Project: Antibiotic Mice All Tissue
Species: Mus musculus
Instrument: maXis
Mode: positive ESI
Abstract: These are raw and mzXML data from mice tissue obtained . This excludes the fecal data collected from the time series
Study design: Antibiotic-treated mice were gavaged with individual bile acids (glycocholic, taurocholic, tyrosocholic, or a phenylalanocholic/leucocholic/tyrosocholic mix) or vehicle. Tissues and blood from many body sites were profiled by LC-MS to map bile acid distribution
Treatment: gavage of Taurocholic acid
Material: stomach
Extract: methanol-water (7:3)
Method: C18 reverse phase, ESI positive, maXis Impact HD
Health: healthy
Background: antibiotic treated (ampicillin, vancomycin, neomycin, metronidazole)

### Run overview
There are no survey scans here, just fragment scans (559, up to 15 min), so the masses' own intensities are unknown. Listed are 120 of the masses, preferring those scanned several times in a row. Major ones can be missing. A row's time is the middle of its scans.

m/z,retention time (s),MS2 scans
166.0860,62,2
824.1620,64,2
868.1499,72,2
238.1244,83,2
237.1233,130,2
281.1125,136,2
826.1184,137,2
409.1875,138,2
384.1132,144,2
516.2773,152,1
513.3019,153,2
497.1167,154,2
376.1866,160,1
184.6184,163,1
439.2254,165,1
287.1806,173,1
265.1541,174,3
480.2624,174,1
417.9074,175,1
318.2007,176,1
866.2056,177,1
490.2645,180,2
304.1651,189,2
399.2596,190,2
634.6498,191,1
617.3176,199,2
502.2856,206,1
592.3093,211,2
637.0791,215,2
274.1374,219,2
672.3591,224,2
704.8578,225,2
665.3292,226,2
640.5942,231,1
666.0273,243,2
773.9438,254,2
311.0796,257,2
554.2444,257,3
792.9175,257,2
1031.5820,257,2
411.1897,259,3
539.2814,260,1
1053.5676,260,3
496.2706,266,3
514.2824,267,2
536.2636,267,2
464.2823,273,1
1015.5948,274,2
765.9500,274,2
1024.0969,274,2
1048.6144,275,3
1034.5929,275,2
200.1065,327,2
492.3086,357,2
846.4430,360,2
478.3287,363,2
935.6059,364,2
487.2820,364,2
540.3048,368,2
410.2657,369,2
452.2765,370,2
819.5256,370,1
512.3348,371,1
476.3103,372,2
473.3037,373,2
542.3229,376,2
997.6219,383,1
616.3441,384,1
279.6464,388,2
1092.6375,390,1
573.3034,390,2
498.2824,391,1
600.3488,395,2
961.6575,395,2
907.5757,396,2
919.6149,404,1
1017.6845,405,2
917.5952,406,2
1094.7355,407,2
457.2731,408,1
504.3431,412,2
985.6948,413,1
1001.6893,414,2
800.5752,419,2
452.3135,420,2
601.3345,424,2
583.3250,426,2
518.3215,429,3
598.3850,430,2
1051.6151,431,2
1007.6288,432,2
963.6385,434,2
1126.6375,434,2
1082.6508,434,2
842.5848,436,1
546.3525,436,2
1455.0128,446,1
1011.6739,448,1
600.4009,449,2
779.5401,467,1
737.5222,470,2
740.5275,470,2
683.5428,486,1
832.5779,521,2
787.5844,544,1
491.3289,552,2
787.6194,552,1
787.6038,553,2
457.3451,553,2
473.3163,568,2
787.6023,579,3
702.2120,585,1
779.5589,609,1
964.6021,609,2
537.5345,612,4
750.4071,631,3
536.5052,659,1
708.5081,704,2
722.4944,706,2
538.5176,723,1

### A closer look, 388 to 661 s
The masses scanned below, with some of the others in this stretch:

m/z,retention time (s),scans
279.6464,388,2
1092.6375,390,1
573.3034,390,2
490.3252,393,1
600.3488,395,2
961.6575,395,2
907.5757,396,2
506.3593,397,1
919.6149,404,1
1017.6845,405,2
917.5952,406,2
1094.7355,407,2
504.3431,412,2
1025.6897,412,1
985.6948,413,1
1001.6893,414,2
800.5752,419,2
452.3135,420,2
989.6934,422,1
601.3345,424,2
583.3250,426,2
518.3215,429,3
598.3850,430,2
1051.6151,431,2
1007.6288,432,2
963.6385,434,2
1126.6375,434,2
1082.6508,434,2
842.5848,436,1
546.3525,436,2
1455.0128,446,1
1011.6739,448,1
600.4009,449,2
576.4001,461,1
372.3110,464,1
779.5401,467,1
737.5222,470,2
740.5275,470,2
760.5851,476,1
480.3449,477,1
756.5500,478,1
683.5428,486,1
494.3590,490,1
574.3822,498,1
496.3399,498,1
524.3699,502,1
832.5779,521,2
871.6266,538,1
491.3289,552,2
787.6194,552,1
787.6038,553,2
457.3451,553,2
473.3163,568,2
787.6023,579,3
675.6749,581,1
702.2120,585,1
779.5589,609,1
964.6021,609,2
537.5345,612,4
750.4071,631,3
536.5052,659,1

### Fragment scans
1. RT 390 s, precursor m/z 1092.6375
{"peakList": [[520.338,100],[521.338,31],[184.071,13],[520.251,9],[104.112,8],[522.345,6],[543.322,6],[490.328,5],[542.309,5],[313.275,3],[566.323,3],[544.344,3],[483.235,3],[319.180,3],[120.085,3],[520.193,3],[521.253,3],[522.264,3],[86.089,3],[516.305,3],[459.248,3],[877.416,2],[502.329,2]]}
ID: Tentative composition C56H97NNaO14P2+. This ion alone may not settle the call. Some main peaks are unassigned, so the spectrum may be mixed.

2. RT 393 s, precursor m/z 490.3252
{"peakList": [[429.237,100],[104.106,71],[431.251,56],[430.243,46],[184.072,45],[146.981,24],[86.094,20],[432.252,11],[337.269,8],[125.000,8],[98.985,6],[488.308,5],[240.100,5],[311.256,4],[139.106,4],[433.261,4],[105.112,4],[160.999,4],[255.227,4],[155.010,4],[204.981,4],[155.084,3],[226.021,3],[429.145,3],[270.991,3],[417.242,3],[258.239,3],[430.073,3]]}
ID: Tentative composition C25H49NO6P+. Class: Glycerophospholipids.
Assigned peaks:
98.985 H4O4P+
104.106 C5H14NO+
125.000 C2H6O4P+
184.072 C5H15NO4P+
311.256 C19H35O3+
431.251 C22H40O6P+

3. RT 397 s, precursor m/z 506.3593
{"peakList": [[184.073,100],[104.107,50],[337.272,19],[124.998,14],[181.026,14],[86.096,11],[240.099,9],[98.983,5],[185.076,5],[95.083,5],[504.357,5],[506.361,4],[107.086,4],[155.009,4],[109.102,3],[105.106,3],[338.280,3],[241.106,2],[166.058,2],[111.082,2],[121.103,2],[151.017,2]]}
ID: The ion is C26H53NO6P+.
Assigned peaks:
86.096 C5H12N+
98.983 H4O4P+
104.107 C5H14NO+
124.998 C2H6O4P+
181.026 C5H10O5P+
184.073 C5H15NO4P+
240.099 C8H19NO5P+
337.272 C21H37O3+

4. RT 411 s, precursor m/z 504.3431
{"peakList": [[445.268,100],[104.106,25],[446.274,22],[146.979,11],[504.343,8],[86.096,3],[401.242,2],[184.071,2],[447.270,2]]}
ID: Tentatively the lipid LPC O-16:0 (C24H52NO6P, [M+Na]+).
Assigned peaks:
104.106 C5H14NO+
445.268 C21H43NaO6P+
504.343 precursor

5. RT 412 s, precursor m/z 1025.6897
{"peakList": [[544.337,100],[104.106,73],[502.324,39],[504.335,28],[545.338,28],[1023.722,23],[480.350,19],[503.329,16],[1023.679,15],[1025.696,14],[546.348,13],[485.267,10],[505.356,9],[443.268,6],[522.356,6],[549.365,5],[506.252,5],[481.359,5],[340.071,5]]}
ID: Tentative composition C52H103N2O13P2+. This ion alone may not settle the call.
Assigned peaks:
104.106 C5H14NO+
1025.696 precursor

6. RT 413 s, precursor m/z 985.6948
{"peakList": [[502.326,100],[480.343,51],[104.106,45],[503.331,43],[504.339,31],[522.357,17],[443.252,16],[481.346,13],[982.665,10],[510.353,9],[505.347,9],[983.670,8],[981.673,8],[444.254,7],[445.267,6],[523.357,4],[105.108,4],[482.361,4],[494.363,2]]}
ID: Appears at about the same time as scan 4, and the two masses fit one molecule, C24H52NO6P, as [M+Na]+ there and [2M+Na]+ here. Tentatively the lipid LPC O-16:0 (C24H52NO6P, [2M+Na]+). This ion alone may not settle the call.
Assigned peaks:
104.106 C5H14NO+

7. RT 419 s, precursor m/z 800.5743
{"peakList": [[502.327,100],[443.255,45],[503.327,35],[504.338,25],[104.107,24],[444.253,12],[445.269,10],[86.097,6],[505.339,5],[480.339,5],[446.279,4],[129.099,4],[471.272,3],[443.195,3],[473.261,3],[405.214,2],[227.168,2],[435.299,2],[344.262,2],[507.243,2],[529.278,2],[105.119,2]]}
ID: Fragments with one fitting formula: 104.107 C5H14NO+, 86.097 C5H12N+.

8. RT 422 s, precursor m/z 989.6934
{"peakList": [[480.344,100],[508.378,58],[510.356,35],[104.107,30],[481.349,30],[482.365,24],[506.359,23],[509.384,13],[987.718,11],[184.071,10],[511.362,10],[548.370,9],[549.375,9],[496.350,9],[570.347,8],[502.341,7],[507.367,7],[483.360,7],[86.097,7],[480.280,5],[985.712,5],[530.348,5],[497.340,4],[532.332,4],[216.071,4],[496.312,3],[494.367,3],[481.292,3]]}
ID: Fragments with one fitting formula: 104.107 C5H14NO+, 86.097 C5H12N+.

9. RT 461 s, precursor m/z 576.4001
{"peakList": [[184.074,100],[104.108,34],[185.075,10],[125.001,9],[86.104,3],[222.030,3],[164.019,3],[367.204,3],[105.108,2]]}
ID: lysophosphatidylcholine; LPC 22:2; C30H58NO7P; [M+H]+.
Assigned peaks:
104.108 C5H14NO+

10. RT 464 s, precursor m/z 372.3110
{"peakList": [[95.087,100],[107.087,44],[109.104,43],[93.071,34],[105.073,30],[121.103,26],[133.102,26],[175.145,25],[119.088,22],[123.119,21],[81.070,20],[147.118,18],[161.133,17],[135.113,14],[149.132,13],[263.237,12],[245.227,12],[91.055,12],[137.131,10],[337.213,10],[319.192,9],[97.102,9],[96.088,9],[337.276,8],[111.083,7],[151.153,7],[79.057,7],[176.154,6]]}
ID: The ion is C21H42NO4+. Some main peaks are unassigned, so the spectrum may be mixed.

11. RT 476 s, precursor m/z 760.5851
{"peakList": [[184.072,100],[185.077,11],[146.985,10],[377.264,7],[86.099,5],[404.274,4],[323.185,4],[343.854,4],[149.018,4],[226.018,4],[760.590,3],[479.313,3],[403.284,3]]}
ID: Likely formula C42H82NO8P ([M+H]+, ion C42H83NO8P+). Class: Glycerophospholipids.
Assigned peaks:
146.985 C4H4O4P+
184.072 C5H15NO4P+
323.185 C18H27O5+
760.590 precursor

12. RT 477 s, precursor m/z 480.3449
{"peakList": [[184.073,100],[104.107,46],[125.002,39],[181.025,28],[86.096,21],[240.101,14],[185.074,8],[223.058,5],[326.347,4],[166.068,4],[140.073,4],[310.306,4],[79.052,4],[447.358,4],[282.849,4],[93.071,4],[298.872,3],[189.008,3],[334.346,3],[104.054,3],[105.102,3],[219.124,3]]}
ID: Likely formula C24H50NO6P ([M+H]+, ion C24H51NO6P+).
Assigned peaks:
86.096 C5H12N+
104.107 C5H14NO+
181.025 C5H10O5P+
184.073 C5H15NO4P+

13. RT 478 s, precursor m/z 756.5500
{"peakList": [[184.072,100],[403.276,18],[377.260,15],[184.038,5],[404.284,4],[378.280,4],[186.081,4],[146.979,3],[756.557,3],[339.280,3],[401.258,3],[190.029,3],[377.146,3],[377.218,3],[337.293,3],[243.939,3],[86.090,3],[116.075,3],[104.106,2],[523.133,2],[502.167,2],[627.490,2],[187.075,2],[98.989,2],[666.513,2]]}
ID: Likely the lipid PC 34:3 (C42H78NO8P, [M+H]+).
Assigned peaks:
184.072 C5H15NO4P+
378.280 C26H36NO+
756.557 precursor

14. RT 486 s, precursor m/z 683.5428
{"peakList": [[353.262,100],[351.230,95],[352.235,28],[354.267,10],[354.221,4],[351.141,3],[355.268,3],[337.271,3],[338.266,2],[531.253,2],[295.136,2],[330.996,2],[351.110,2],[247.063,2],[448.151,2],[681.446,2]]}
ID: The ion is C38H76NaO8+.

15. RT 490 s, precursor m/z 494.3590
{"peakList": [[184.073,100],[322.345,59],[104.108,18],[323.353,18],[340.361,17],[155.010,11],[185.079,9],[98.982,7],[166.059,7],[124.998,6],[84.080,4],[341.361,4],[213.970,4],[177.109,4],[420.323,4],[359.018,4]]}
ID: Likely formula C25H52NO6P ([M+H]+, ion C25H53NO6P+). Class: Glycerophospholipids.
Assigned peaks:
84.080 C5H10N+
104.108 C5H14NO+
155.010 C3H8O5P+
184.073 C5H15NO4P+
322.345 C22H44N+

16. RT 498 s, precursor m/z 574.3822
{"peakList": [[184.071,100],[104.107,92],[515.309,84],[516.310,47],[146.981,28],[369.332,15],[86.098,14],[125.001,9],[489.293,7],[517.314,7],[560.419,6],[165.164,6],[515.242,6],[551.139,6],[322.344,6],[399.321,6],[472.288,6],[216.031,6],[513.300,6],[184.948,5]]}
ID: The ion is C28H58NNaO7P+.
Assigned peaks:
104.107 C5H14NO+
146.981 C2H5NaO4P+
165.164 C12H21+
322.344 C22H44N+
369.332 C23H45O3+
489.293 C23H47NaO7P+
515.309 C25H49NaO7P+

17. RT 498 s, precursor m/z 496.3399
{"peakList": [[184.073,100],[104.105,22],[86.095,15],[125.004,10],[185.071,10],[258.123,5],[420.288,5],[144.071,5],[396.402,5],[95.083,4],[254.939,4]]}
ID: The ion is C24H51NO7P+.
Assigned peaks:
86.095 C5H12N+
184.073 C5H15NO4P+
258.123 C12H21NO3P+
420.288 C21H43NO5P+

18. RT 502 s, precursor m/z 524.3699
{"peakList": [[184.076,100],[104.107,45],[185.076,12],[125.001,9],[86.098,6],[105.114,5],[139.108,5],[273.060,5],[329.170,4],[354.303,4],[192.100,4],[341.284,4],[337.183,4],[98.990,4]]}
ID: The ion is C26H55NO7P+. Class: Glycerophospholipids.
Assigned peaks:
104.107 C5H14NO+
125.001 C2H6O4P+
184.076 C12H10NO+
329.170 C13H30O7P+

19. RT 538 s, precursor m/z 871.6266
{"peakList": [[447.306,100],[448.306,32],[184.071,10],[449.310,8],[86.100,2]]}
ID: Tentative composition C50H88NaO10+.

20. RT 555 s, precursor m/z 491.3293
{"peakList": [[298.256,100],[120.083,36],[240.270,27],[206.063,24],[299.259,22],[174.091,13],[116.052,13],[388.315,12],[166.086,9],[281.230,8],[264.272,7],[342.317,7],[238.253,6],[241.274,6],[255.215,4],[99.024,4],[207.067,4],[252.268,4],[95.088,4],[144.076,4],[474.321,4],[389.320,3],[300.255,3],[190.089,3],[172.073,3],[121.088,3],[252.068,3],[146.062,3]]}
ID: Likely formula C28H46N2O3S ([M+H]+, ion C28H47N2O3S+). Class: Carboxylic acids and derivatives.
Assigned peaks:
116.052 C5H10NS+
120.083 C5H14NS+
166.086 C9H12NO2+
174.091 C11H12NO+
206.063 C11H12NOS+
238.253 C16H32N+
240.270 C16H34N+
255.215 C16H31S+
281.230 C18H33S+
298.256 C18H36NS+
Candidates for C28H46N2O3S [M+H]+, with the chance of each:
0.19 CCCCCCCCCCCCCCCC1NC(C(=O)NC(Cc2ccccc2)C(=O)O)CS1 (in silico)
0.81 none of these

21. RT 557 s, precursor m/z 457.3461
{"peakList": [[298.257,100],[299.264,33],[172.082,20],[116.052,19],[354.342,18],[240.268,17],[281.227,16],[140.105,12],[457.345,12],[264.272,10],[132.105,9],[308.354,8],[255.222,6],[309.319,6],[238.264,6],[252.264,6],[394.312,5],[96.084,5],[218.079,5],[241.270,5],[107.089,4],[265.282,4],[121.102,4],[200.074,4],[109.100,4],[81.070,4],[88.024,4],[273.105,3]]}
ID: Likely formula C25H48N2O3S ([M+H]+, ion C25H49N2O3S+). Class: Carboxylic acids and derivatives.
Assigned peaks:
116.052 C5H10NS+
121.102 C9H13+
240.268 C16H34N+
281.227 C18H33S+
298.257 C18H36NS+
394.312 C24H44NOS+
457.345 precursor

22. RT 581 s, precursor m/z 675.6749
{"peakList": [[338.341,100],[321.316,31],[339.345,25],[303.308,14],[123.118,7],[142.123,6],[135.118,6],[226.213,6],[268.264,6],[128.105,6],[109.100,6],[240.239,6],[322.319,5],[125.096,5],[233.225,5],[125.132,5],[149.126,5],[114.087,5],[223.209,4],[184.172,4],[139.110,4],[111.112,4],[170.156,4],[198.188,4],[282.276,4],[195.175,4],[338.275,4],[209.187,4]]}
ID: The ion is C44H87N2O2+. Class: Fatty Acyls.
Assigned peaks:
109.100 C8H13+
125.096 C8H13O+
125.132 C9H17+
128.105 C7H14NO+
135.118 C10H15+
139.110 C9H15O+
142.123 C8H16NO+
233.225 C17H29+
268.264 C17H34NO+
321.316 C22H41O+
338.341 C22H44NO+

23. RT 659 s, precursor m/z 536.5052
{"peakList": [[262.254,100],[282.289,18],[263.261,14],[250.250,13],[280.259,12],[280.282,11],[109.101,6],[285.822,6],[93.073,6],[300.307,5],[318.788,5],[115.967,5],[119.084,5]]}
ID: Likely formula C34H65NO3 ([M+H]+, ion C34H66NO3+). Class: Sphingolipids.
Assigned peaks:
109.101 C8H13+
119.084 C9H11+
250.250 C17H32N+
262.254 C18H32N+

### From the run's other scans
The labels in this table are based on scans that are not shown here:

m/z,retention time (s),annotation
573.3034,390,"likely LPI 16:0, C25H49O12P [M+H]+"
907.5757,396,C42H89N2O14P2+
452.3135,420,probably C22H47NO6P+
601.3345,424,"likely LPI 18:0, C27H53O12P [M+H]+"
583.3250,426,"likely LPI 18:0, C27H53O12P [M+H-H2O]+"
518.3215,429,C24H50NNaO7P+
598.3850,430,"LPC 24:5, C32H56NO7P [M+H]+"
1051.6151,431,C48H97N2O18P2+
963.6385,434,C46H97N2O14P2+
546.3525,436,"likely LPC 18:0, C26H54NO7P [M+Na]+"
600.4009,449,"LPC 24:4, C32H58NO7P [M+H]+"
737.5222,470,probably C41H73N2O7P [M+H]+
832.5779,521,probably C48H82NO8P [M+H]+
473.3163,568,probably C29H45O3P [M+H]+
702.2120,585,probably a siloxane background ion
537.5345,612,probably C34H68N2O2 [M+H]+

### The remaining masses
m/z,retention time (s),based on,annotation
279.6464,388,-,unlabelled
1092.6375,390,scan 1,tentatively C56H97NNaO14P2+ (the spectrum may be mixed)
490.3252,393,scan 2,tentatively C25H49NO6P+
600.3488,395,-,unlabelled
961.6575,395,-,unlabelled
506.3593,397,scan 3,C26H53NO6P+
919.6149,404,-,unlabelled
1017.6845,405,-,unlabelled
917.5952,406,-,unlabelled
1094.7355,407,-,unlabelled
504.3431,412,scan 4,"tentatively LPC O-16:0, C24H52NO6P [M+Na]+"
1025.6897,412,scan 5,tentatively C52H103N2O13P2+
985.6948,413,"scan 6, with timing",probably [2M+Na]+ of the molecule that gives 504.3431 (tentatively LPC O-16:0)
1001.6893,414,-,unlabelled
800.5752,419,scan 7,unlabelled
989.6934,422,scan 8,unlabelled
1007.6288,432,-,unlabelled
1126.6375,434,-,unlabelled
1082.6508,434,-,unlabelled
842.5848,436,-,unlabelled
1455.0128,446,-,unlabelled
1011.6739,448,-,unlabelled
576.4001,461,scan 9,"LPC 22:2, C30H58NO7P [M+H]+"
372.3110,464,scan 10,probably C21H42NO4+ (the spectrum may be mixed)
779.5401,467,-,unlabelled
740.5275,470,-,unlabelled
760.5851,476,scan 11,probably C42H82NO8P [M+H]+
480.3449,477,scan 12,probably C24H50NO6P [M+H]+
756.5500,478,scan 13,"likely PC 34:3, C42H78NO8P [M+H]+"
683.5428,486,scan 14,probably C38H76NaO8+
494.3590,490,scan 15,probably C25H52NO6P [M+H]+
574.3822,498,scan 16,C28H58NNaO7P+
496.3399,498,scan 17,C24H51NO7P+
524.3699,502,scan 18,C26H55NO7P+
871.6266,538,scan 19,tentatively C50H88NaO10+
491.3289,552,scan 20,probably C28H46N2O3S [M+H]+
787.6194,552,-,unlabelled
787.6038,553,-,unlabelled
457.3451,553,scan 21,probably C25H48N2O3S [M+H]+
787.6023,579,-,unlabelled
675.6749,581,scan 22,C44H87N2O2+
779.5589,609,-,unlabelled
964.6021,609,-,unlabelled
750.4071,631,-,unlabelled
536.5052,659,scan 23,probably C34H65NO3 [M+H]+

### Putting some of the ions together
- At 412 s, 2 masses probably come from one molecule, tentatively LPC O-16:0 (C24H52NO6P): 504.3431 [M+Na]+ and 985.6948 [2M+Na]+.